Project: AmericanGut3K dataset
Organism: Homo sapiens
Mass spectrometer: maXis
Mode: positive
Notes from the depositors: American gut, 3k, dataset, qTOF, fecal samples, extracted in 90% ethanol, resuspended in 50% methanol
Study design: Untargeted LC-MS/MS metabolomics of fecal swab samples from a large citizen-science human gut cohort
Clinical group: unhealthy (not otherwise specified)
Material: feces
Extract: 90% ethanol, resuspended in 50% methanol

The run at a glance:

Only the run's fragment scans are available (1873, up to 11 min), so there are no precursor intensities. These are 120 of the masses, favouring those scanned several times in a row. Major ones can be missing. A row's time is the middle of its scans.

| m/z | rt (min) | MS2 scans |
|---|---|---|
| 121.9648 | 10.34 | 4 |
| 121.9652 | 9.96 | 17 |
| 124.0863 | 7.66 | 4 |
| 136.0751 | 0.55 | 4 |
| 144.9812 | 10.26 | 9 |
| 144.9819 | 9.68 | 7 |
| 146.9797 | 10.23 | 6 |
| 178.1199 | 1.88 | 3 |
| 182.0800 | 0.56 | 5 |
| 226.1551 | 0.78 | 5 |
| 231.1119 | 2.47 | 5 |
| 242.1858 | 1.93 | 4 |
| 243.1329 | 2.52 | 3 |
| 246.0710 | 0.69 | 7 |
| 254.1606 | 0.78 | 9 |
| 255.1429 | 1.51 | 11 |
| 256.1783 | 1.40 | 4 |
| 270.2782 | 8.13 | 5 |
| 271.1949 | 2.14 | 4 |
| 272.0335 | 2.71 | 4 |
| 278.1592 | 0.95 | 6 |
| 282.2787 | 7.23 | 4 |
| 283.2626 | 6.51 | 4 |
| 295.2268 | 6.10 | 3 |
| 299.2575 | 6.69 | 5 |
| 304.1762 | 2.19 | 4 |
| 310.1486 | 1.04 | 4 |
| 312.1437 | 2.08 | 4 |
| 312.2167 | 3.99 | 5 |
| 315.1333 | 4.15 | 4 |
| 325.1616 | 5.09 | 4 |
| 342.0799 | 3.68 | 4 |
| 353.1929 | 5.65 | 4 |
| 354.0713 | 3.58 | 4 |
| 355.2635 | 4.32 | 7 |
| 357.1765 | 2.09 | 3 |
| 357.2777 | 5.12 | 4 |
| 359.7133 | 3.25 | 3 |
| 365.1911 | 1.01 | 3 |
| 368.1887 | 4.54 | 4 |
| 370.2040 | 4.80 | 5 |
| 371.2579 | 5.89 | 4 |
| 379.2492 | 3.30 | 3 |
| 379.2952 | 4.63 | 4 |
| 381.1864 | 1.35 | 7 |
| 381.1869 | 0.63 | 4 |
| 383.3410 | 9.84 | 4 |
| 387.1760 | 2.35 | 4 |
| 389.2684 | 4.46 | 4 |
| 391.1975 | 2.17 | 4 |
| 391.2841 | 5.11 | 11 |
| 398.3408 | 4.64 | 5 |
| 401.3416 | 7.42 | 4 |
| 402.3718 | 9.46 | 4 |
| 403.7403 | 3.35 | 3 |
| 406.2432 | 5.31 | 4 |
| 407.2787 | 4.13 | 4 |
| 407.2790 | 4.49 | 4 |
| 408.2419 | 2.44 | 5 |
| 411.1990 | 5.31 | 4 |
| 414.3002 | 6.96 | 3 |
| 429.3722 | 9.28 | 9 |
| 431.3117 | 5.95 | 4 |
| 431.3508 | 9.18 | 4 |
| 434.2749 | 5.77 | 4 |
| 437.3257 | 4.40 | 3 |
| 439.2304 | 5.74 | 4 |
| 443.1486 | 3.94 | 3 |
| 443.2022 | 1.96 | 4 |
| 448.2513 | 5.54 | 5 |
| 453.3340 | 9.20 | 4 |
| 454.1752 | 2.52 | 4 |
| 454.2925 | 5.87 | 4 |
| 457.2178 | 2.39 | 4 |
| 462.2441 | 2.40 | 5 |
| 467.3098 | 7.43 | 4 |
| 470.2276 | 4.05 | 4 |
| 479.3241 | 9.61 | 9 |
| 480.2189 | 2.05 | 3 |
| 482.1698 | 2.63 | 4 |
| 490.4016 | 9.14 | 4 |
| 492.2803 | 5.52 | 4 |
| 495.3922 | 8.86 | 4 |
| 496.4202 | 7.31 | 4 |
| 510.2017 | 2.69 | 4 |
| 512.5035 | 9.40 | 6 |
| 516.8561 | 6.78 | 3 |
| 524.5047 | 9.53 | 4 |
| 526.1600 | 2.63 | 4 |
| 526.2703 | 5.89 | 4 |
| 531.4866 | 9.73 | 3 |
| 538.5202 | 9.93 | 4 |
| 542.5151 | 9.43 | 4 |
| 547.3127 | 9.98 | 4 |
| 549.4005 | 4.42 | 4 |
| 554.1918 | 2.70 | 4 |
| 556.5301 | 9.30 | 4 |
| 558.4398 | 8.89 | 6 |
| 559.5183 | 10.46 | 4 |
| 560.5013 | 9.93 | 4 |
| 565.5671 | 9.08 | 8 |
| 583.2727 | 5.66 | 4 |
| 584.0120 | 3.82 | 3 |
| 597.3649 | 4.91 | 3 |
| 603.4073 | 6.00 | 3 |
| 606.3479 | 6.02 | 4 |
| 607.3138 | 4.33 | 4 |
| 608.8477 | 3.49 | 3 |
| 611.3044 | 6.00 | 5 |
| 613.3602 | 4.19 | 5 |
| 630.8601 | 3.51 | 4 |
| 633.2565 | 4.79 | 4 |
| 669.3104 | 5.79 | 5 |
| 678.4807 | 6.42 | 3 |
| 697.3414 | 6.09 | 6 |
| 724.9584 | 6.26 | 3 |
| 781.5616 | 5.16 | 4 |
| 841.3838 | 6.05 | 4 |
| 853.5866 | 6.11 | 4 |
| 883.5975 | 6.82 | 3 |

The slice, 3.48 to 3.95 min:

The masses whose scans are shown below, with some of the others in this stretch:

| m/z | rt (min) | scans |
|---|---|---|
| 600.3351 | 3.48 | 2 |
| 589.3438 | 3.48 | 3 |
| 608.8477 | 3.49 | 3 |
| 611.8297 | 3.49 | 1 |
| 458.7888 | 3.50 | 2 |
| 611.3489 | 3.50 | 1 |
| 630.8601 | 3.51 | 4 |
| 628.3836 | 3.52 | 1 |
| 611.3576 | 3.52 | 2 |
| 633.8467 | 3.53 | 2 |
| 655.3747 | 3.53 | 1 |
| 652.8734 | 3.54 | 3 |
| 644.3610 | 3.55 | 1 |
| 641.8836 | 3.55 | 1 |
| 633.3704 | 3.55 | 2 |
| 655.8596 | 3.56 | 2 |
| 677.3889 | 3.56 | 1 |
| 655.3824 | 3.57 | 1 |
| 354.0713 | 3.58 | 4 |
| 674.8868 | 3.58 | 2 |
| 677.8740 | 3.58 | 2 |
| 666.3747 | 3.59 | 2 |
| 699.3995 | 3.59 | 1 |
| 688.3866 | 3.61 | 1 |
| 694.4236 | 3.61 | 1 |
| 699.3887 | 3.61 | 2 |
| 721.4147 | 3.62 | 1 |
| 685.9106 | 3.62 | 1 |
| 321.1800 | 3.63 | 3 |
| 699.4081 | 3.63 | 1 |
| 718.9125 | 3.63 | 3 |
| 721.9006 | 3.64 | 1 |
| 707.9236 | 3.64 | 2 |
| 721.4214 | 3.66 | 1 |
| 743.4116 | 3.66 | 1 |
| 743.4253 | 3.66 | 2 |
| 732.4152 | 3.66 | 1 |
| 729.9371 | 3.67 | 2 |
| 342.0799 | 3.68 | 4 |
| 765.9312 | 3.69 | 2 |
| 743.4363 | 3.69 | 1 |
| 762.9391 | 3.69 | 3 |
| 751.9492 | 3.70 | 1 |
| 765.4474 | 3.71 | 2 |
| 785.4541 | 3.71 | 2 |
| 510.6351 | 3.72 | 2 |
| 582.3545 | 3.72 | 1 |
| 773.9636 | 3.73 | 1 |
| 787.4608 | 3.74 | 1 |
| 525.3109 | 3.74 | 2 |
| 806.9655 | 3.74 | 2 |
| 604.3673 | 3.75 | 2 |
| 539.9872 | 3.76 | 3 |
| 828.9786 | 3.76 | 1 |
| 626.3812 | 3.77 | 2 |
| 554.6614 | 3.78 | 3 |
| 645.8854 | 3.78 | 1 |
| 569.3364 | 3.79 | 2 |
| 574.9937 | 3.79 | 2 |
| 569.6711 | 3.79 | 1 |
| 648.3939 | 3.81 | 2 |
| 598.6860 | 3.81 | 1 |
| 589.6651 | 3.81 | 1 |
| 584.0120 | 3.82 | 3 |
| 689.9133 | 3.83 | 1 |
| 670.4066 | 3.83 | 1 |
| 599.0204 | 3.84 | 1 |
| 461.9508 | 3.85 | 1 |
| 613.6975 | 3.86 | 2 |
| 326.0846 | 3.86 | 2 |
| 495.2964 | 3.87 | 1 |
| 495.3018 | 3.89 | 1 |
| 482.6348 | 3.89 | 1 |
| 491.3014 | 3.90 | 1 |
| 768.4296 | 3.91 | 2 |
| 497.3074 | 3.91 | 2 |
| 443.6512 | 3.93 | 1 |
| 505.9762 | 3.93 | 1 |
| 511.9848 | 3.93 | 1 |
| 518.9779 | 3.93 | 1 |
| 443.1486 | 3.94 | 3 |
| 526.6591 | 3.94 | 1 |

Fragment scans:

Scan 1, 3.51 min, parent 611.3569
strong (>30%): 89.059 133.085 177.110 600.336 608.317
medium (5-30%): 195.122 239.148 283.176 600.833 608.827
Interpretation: Best ion formula, uncertain: C34H52NaO8+. This scan alone may not settle the call.
Assigned peaks:
195.122 = C8H19O5+
239.148 = C10H23O6+
283.176 = C12H27O7+

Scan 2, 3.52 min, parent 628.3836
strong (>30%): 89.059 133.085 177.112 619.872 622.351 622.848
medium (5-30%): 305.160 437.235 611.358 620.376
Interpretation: Losses from the precursor: NH3 to 611.358. Low-mass fragments fit 89.059 C4H9O2+. Commonly read as 89.059 (polyethylene glycol unit), though other structures fit.

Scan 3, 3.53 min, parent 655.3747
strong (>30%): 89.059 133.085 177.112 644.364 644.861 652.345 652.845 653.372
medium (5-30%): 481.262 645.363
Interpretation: Low-mass fragments fit 89.059 C4H9O2+. Commonly read as 89.059 (polyethylene glycol unit), though other structures fit.

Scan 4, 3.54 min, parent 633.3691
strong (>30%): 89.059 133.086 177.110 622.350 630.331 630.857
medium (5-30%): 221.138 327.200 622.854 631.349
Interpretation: Tentatively COC(=O)CCOCCOCCOCCOCCOCCOCCOCCOCCOCCOCCOCCOCCO (C28H56O15, [M+H]+). This scan alone may not settle the call.
Chance of each structure for C28H56O15 [M+H]+:
COC(=O)CCOCCOCCOCCOCCOCCOCCOCCOCCOCCOCCOCCOCCO, p=62%
none of these, p=38%
Assigned peaks:
89.059 = C4H9O2+
133.086 = C6H13O3+
177.110 = C8H17O4+
221.138 = C10H21O5+
327.200 = C14H31O8+

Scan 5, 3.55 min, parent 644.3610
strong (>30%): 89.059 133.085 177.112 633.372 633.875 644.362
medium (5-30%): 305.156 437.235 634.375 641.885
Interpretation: Low-mass fragments fit 89.059 C4H9O2+. Commonly read as 89.059 (polyethylene glycol unit), though other structures fit.

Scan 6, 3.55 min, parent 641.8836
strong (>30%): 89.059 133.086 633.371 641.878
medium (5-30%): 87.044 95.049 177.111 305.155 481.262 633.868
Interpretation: Low-mass fragments fit 89.059 C4H9O2+, 87.044 C4H7O2+. Commonly read as 89.059 (polyethylene glycol unit), though other structures fit.

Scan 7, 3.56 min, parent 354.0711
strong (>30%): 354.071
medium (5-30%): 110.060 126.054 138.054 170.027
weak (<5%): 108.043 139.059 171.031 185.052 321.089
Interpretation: [M+H]+, C15H13F2N3O3S, O(c1ccc2nc(SCc3[nH]ccc(=O)c3OC)[nH]c2c1)C(F)F, 4'-O-Demethyl pantoprazole sulfide [level 2].
Assigned peaks:
108.043 = C6H6NO+
138.054 = C7H8NO2+
354.071 = C15H14F2N3O3S+ (precursor)

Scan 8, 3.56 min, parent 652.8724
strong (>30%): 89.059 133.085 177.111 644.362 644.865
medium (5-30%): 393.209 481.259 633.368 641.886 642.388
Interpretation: Low-mass fragments fit 89.059 C4H9O2+. Commonly read as 89.059 (polyethylene glycol unit), though other structures fit.

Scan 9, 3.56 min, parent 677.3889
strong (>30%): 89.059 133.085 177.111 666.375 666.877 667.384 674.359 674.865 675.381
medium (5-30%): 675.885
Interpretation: Best ion formula, uncertain: C30H61O16+. This scan alone may not settle the call.

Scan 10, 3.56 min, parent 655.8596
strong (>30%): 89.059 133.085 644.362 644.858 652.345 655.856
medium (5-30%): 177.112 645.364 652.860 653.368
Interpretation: Low-mass fragments fit 89.059 C4H9O2+. Commonly read as 89.059 (polyethylene glycol unit), though other structures fit.

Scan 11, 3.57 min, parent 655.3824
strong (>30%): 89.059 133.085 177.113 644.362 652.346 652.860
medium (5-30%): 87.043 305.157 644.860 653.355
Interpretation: Low-mass fragments fit 89.059 C4H9O2+, 87.043 C4H7O2+. Commonly read as 89.059 (polyethylene glycol unit), though other structures fit.

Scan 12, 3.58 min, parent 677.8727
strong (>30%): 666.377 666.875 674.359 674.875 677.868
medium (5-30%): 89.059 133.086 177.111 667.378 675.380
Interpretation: Low-mass fragments fit 89.059 C4H9O2+. Commonly read as 89.059 (polyethylene glycol unit), though other structures fit.

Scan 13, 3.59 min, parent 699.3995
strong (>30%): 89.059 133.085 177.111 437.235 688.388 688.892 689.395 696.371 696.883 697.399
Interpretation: Low-mass fragments fit 89.059 C4H9O2+. Commonly read as 89.059 (polyethylene glycol unit), though other structures fit.

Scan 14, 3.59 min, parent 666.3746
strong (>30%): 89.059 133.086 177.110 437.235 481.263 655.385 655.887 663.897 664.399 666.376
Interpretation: Low-mass fragments fit 89.059 C4H9O2+. Commonly read as 89.059 (polyethylene glycol unit), though other structures fit.

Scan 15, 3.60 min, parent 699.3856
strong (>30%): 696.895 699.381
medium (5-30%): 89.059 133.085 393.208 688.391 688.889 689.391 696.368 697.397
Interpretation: Low-mass fragments fit 89.059 C4H9O2+. Commonly read as 89.059 (polyethylene glycol unit), though other structures fit.

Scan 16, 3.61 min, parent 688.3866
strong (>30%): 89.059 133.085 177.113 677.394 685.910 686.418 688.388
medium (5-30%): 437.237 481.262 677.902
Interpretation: Low-mass fragments fit 89.059 C4H9O2+. Commonly read as 89.059 (polyethylene glycol unit), though other structures fit.

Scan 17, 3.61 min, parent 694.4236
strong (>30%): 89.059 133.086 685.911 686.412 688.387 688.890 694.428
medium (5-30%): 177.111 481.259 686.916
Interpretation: Best ion formula, uncertain: C30H64NO16+. This scan alone may not settle the call. Some main peaks are unassigned, so the spectrum may be mixed.

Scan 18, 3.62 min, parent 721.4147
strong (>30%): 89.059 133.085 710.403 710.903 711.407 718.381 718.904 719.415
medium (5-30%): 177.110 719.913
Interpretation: Low-mass fragments fit 89.059 C4H9O2+. Commonly read as 89.059 (polyethylene glycol unit), though other structures fit.

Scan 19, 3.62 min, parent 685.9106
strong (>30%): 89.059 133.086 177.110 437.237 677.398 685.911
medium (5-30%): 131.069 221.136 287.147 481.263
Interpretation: Low-mass fragments fit 89.059 C4H9O2+. Commonly read as 89.059 (polyethylene glycol unit), though other structures fit.

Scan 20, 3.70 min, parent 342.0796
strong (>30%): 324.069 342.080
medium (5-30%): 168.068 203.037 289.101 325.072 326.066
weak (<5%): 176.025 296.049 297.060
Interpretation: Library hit: alpha-Hydroxymidazolam; C18H13ClFN3O; [M+H]+; OCc1ncc2n1-c1ccc(Cl)cc1C(c1ccccc1F)=NC2. No standard was run, so an isomer is possible.
Assigned peaks:
297.060 = C17H11ClFN2+ loss of CH3NO
324.069 = C18H12ClFN3+ loss of H2O
342.080 = C18H14ClFN3O+ (precursor)

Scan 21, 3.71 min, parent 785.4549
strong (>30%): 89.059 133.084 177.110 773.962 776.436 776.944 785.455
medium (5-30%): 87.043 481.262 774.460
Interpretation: Low-mass fragments fit 89.059 C4H9O2+, 87.043 C4H7O2+. Commonly read as 89.059 (polyethylene glycol unit), though other structures fit.

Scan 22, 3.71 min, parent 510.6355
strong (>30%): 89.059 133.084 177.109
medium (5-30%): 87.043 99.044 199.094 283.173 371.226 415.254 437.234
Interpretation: Low-mass fragments fit 89.059 C4H9O2+, 87.043 C4H7O2+. Commonly read as 89.059 (polyethylene glycol unit), though other structures fit.

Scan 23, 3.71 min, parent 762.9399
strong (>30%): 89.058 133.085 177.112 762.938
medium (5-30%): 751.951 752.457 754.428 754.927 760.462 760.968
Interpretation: Low-mass fragments fit 89.058 C4H9O2+. Commonly read as 89.058 (polyethylene glycol unit), though other structures fit.

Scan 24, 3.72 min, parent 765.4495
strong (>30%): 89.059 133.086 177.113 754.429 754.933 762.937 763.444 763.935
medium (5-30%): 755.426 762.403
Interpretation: Low-mass fragments fit 89.059 C4H9O2+. Commonly read as 89.059 (polyethylene glycol unit), though other structures fit.

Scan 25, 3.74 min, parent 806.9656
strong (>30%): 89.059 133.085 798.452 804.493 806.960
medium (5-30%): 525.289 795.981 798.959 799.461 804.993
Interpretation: Low-mass fragments fit 89.059 C4H9O2+. Commonly read as 89.059 (polyethylene glycol unit), though other structures fit.

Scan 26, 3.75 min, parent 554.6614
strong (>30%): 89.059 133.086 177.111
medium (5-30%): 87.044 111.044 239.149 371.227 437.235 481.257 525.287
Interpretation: Low-mass fragments fit 89.059 C4H9O2+, 87.044 C4H7O2+. Commonly read as 89.059 (polyethylene glycol unit), though other structures fit.

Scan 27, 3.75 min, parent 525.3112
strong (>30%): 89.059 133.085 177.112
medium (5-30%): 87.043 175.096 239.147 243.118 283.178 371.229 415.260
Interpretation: Low-mass fragments fit 89.059 C4H9O2+, 87.043 C4H7O2+. Commonly read as 89.059 (polyethylene glycol unit), though other structures fit.

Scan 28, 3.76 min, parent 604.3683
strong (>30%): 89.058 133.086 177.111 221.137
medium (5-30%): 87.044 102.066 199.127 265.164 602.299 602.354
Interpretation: Best ion formula, uncertain: C30H54NO11+. This scan alone may not settle the call.
Assigned peaks:
87.044 = C4H7O2+
89.058 = C4H9O2+
133.086 = C6H13O3+
177.111 = C8H17O4+
221.137 = C10H21O5+
265.164 = C12H25O6+

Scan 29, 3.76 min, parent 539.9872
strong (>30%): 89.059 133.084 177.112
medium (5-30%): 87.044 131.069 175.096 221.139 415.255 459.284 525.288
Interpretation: Low-mass fragments fit 89.059 C4H9O2+, 87.044 C4H7O2+. Commonly read as 89.059 (polyethylene glycol unit), though other structures fit.

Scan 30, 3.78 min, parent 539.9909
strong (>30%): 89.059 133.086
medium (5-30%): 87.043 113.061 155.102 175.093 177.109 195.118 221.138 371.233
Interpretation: Low-mass fragments fit 89.059 C4H9O2+, 87.043 C4H7O2+. Commonly read as 89.059 (polyethylene glycol unit), though other structures fit.

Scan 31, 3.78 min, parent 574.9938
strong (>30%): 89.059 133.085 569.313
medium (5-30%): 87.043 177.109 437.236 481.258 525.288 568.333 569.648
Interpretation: Low-mass fragments fit 89.059 C4H9O2+, 87.043 C4H7O2+. Commonly read as 89.059 (polyethylene glycol unit), though other structures fit.

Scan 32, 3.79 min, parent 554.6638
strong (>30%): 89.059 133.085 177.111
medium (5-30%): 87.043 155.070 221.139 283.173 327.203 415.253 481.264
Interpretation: Low-mass fragments fit 89.059 C4H9O2+, 87.043 C4H7O2+. Commonly read as 89.059 (polyethylene glycol unit), though other structures fit.

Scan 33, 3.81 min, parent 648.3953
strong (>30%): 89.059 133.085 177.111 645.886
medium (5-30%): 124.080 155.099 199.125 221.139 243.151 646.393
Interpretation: Best ion formula, uncertain: C32H58NO12+.
Assigned peaks:
89.059 = C4H9O2+
133.085 = C6H13O3+
177.111 = C8H17O4+

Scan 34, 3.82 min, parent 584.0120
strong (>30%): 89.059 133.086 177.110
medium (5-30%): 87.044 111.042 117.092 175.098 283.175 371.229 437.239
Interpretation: Low-mass fragments fit 89.059 C4H9O2+, 87.044 C4H7O2+. Commonly read as 89.059 (polyethylene glycol unit), though other structures fit.

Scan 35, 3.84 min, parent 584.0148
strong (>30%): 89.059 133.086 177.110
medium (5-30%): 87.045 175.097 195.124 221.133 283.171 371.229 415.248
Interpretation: Low-mass fragments fit 89.059 C4H9O2+, 87.045 C4H7O2+. Commonly read as 89.059 (polyethylene glycol unit), though other structures fit.

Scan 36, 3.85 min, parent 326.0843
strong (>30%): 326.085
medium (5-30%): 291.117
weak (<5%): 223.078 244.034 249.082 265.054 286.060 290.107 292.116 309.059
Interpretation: [M+H]+ of C18H13ClFN3: Midazolam, Cc1ncc2n1-c1ccc(Cl)cc1C(c1ccccc1F)=NC2. Likely class: Benzodiazepines.
Chance of each structure for C18H13ClFN3 [M+H]+:
Midazolam, Cc1ncc2n1-c1ccc(Cl)cc1C(c1ccccc1F)=NC2, p=92%
none of these, p=8%
Assigned peaks:
249.082 = C16H10FN2+ loss of C2H4ClN
290.107 = C18H13FN3+ loss of HCl
309.059 = C18H11ClFN2+ loss of NH3
326.085 = C18H14ClFN3+ (precursor)

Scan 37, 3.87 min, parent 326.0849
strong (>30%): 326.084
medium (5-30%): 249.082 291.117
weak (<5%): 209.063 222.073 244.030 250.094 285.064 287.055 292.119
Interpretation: Tentatively Midazolam, Cc1ncc2n1-c1ccc(Cl)cc1C(c1ccccc1F)=NC2 (C18H13ClFN3, [M+H]+). This scan alone may not settle the call.
Chance of each structure for C18H13ClFN3 [M+H]+:
Midazolam, Cc1ncc2n1-c1ccc(Cl)cc1C(c1ccccc1F)=NC2, p=53%
none of these, p=47%
Assigned peaks:
244.030 = C14H8ClFN+ loss of C4H6N2
249.082 = C16H10FN2+ loss of C2H4ClN
326.084 = C18H14ClFN3+ (precursor)

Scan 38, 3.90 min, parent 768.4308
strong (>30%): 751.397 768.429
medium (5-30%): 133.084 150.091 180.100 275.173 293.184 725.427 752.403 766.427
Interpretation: Losses from the precursor: HNCO to 725.427.

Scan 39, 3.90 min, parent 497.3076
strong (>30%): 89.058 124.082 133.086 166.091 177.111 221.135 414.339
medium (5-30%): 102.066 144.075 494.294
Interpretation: Low-mass fragments fit 144.075 C5H10N3O2+, 89.058 C4H9O2+. Commonly read as 89.058 (polyethylene glycol unit), though other structures fit.

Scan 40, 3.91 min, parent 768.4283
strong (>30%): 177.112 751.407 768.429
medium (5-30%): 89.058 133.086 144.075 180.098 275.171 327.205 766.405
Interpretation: Low-mass fragments fit 144.075 C5H10N3O2+, 89.058 C4H9O2+. Commonly read as 89.058 (polyethylene glycol unit), though other structures fit.

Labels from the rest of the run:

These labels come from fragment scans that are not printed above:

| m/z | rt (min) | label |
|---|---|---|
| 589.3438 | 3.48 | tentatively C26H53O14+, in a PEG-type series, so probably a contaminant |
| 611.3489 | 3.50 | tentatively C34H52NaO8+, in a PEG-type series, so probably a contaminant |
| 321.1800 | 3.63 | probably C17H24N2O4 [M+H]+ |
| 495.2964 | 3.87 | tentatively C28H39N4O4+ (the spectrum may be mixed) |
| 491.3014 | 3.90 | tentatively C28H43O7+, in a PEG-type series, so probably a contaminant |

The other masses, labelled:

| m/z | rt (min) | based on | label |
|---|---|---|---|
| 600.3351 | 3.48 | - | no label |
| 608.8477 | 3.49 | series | likely an ethoxylated polymer, one of a series 44.026 Da apart in neutral mass |
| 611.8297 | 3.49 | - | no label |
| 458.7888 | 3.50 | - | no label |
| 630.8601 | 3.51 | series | likely an ethoxylated polymer, one of a series 44.026 Da apart in neutral mass |
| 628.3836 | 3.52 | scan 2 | no label |
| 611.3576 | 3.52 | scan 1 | tentatively C34H52NaO8+, in a PEG-type series, so probably a contaminant |
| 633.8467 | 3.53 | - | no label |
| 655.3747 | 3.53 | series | likely an ethoxylated polymer, one of a series 44.026 Da apart in neutral mass |
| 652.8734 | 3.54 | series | likely an ethoxylated polymer, one of a series 44.026 Da apart in neutral mass |
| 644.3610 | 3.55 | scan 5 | no label |
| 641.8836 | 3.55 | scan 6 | no label |
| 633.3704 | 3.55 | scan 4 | tentatively COC(=O)CCOCCOCCOCCOCCOCCOCCOCCOCCOCCOCCOCCOCCO, C28H56O15 [M+H]+, usually a lab contaminant |
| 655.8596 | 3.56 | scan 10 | no label |
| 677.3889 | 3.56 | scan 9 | tentatively C30H61O16+, in a PEG-type series, so probably a contaminant |
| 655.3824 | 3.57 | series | likely an ethoxylated polymer, one of a series 44.026 Da apart in neutral mass |
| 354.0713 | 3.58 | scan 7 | putatively 4'-O-Demethyl pantoprazole sulfide, C15H13F2N3O3S [M+H]+ |
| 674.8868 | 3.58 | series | likely an ethoxylated polymer, one of a series 44.026 Da apart in neutral mass |
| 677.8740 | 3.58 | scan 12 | no label |
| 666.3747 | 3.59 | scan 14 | no label |
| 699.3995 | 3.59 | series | likely an ethoxylated polymer, one of a series 44.026 Da apart in neutral mass |
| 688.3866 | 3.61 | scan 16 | no label |
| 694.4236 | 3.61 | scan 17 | tentatively C30H64NO16+ (the spectrum may be mixed) |
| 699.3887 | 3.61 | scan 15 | no label |
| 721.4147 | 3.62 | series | likely an ethoxylated polymer, one of a series 44.026 Da apart in neutral mass |
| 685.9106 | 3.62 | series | likely an ethoxylated polymer, one of a series 44.026 Da apart in neutral mass |
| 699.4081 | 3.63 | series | likely an ethoxylated polymer, one of a series 44.026 Da apart in neutral mass |
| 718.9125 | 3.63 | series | likely an ethoxylated polymer, one of a series 44.026 Da apart in neutral mass |
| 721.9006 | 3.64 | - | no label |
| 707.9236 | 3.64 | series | likely an ethoxylated polymer, one of a series 44.026 Da apart in neutral mass |
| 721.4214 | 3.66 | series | likely an ethoxylated polymer, one of a series 44.026 Da apart in neutral mass |
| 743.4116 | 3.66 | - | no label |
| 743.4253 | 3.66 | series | likely an ethoxylated polymer, one of a series 44.026 Da apart in neutral mass |
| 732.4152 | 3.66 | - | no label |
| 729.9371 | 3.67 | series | likely an ethoxylated polymer, one of a series 44.026 Da apart in neutral mass |
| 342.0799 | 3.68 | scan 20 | putatively alpha-Hydroxymidazolam, C18H13ClFN3O [M+H]+ |
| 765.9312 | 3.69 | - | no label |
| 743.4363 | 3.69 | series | likely an ethoxylated polymer, one of a series 44.026 Da apart in neutral mass |
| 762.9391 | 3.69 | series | likely an ethoxylated polymer, one of a series 44.026 Da apart in neutral mass |
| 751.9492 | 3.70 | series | likely an ethoxylated polymer, one of a series 44.026 Da apart in neutral mass |
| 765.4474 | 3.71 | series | likely an ethoxylated polymer, one of a series 44.026 Da apart in neutral mass |
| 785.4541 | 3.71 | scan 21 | no label |
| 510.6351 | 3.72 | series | likely an ethoxylated polymer, one of a series 44.026 Da apart in neutral mass |
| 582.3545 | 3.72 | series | likely an ethoxylated polymer, one of a series 44.026 Da apart in neutral mass |
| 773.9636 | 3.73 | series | likely an ethoxylated polymer, one of a series 44.026 Da apart in neutral mass |
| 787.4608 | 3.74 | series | likely an ethoxylated polymer, one of a series 44.026 Da apart in neutral mass |
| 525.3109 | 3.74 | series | likely an ethoxylated polymer, one of a series 44.026 Da apart in neutral mass |
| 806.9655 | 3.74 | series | likely an ethoxylated polymer, one of a series 44.026 Da apart in neutral mass |
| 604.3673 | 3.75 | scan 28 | tentatively C30H54NO11+, in a PEG-type series, so probably a contaminant |
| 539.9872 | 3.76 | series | likely an ethoxylated polymer, one of a series 44.026 Da apart in neutral mass |
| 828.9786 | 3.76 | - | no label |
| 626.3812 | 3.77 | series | likely an ethoxylated polymer, one of a series 44.026 Da apart in neutral mass |
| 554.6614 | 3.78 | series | likely an ethoxylated polymer, one of a series 44.026 Da apart in neutral mass |
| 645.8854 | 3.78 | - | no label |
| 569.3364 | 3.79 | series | likely an ethoxylated polymer, one of a series 44.026 Da apart in neutral mass |
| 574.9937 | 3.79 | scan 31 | no label |
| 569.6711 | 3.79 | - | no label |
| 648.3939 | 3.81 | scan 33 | tentatively C32H58NO12+, in a PEG-type series, so probably a contaminant |
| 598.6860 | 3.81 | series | likely an ethoxylated polymer, one of a series 44.026 Da apart in neutral mass |
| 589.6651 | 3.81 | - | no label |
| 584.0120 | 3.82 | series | likely an ethoxylated polymer, one of a series 44.026 Da apart in neutral mass |
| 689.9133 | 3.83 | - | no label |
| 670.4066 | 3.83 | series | likely an ethoxylated polymer, one of a series 44.026 Da apart in neutral mass |
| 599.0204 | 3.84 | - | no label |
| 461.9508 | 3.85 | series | likely an ethoxylated polymer, one of a series 44.026 Da apart in neutral mass |
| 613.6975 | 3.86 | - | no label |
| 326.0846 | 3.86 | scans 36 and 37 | Midazolam, C18H13ClFN3 [M+H]+ |
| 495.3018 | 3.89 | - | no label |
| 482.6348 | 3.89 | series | likely an ethoxylated polymer, one of a series 44.026 Da apart in neutral mass |
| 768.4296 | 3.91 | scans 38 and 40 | no label |
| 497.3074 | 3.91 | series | likely an ethoxylated polymer, one of a series 44.026 Da apart in neutral mass |
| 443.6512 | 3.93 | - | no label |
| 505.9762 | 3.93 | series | likely an ethoxylated polymer, one of a series 44.026 Da apart in neutral mass |
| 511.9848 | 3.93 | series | likely an ethoxylated polymer, one of a series 44.026 Da apart in neutral mass |
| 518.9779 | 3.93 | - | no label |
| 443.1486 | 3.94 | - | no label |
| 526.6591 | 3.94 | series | likely an ethoxylated polymer, one of a series 44.026 Da apart in neutral mass |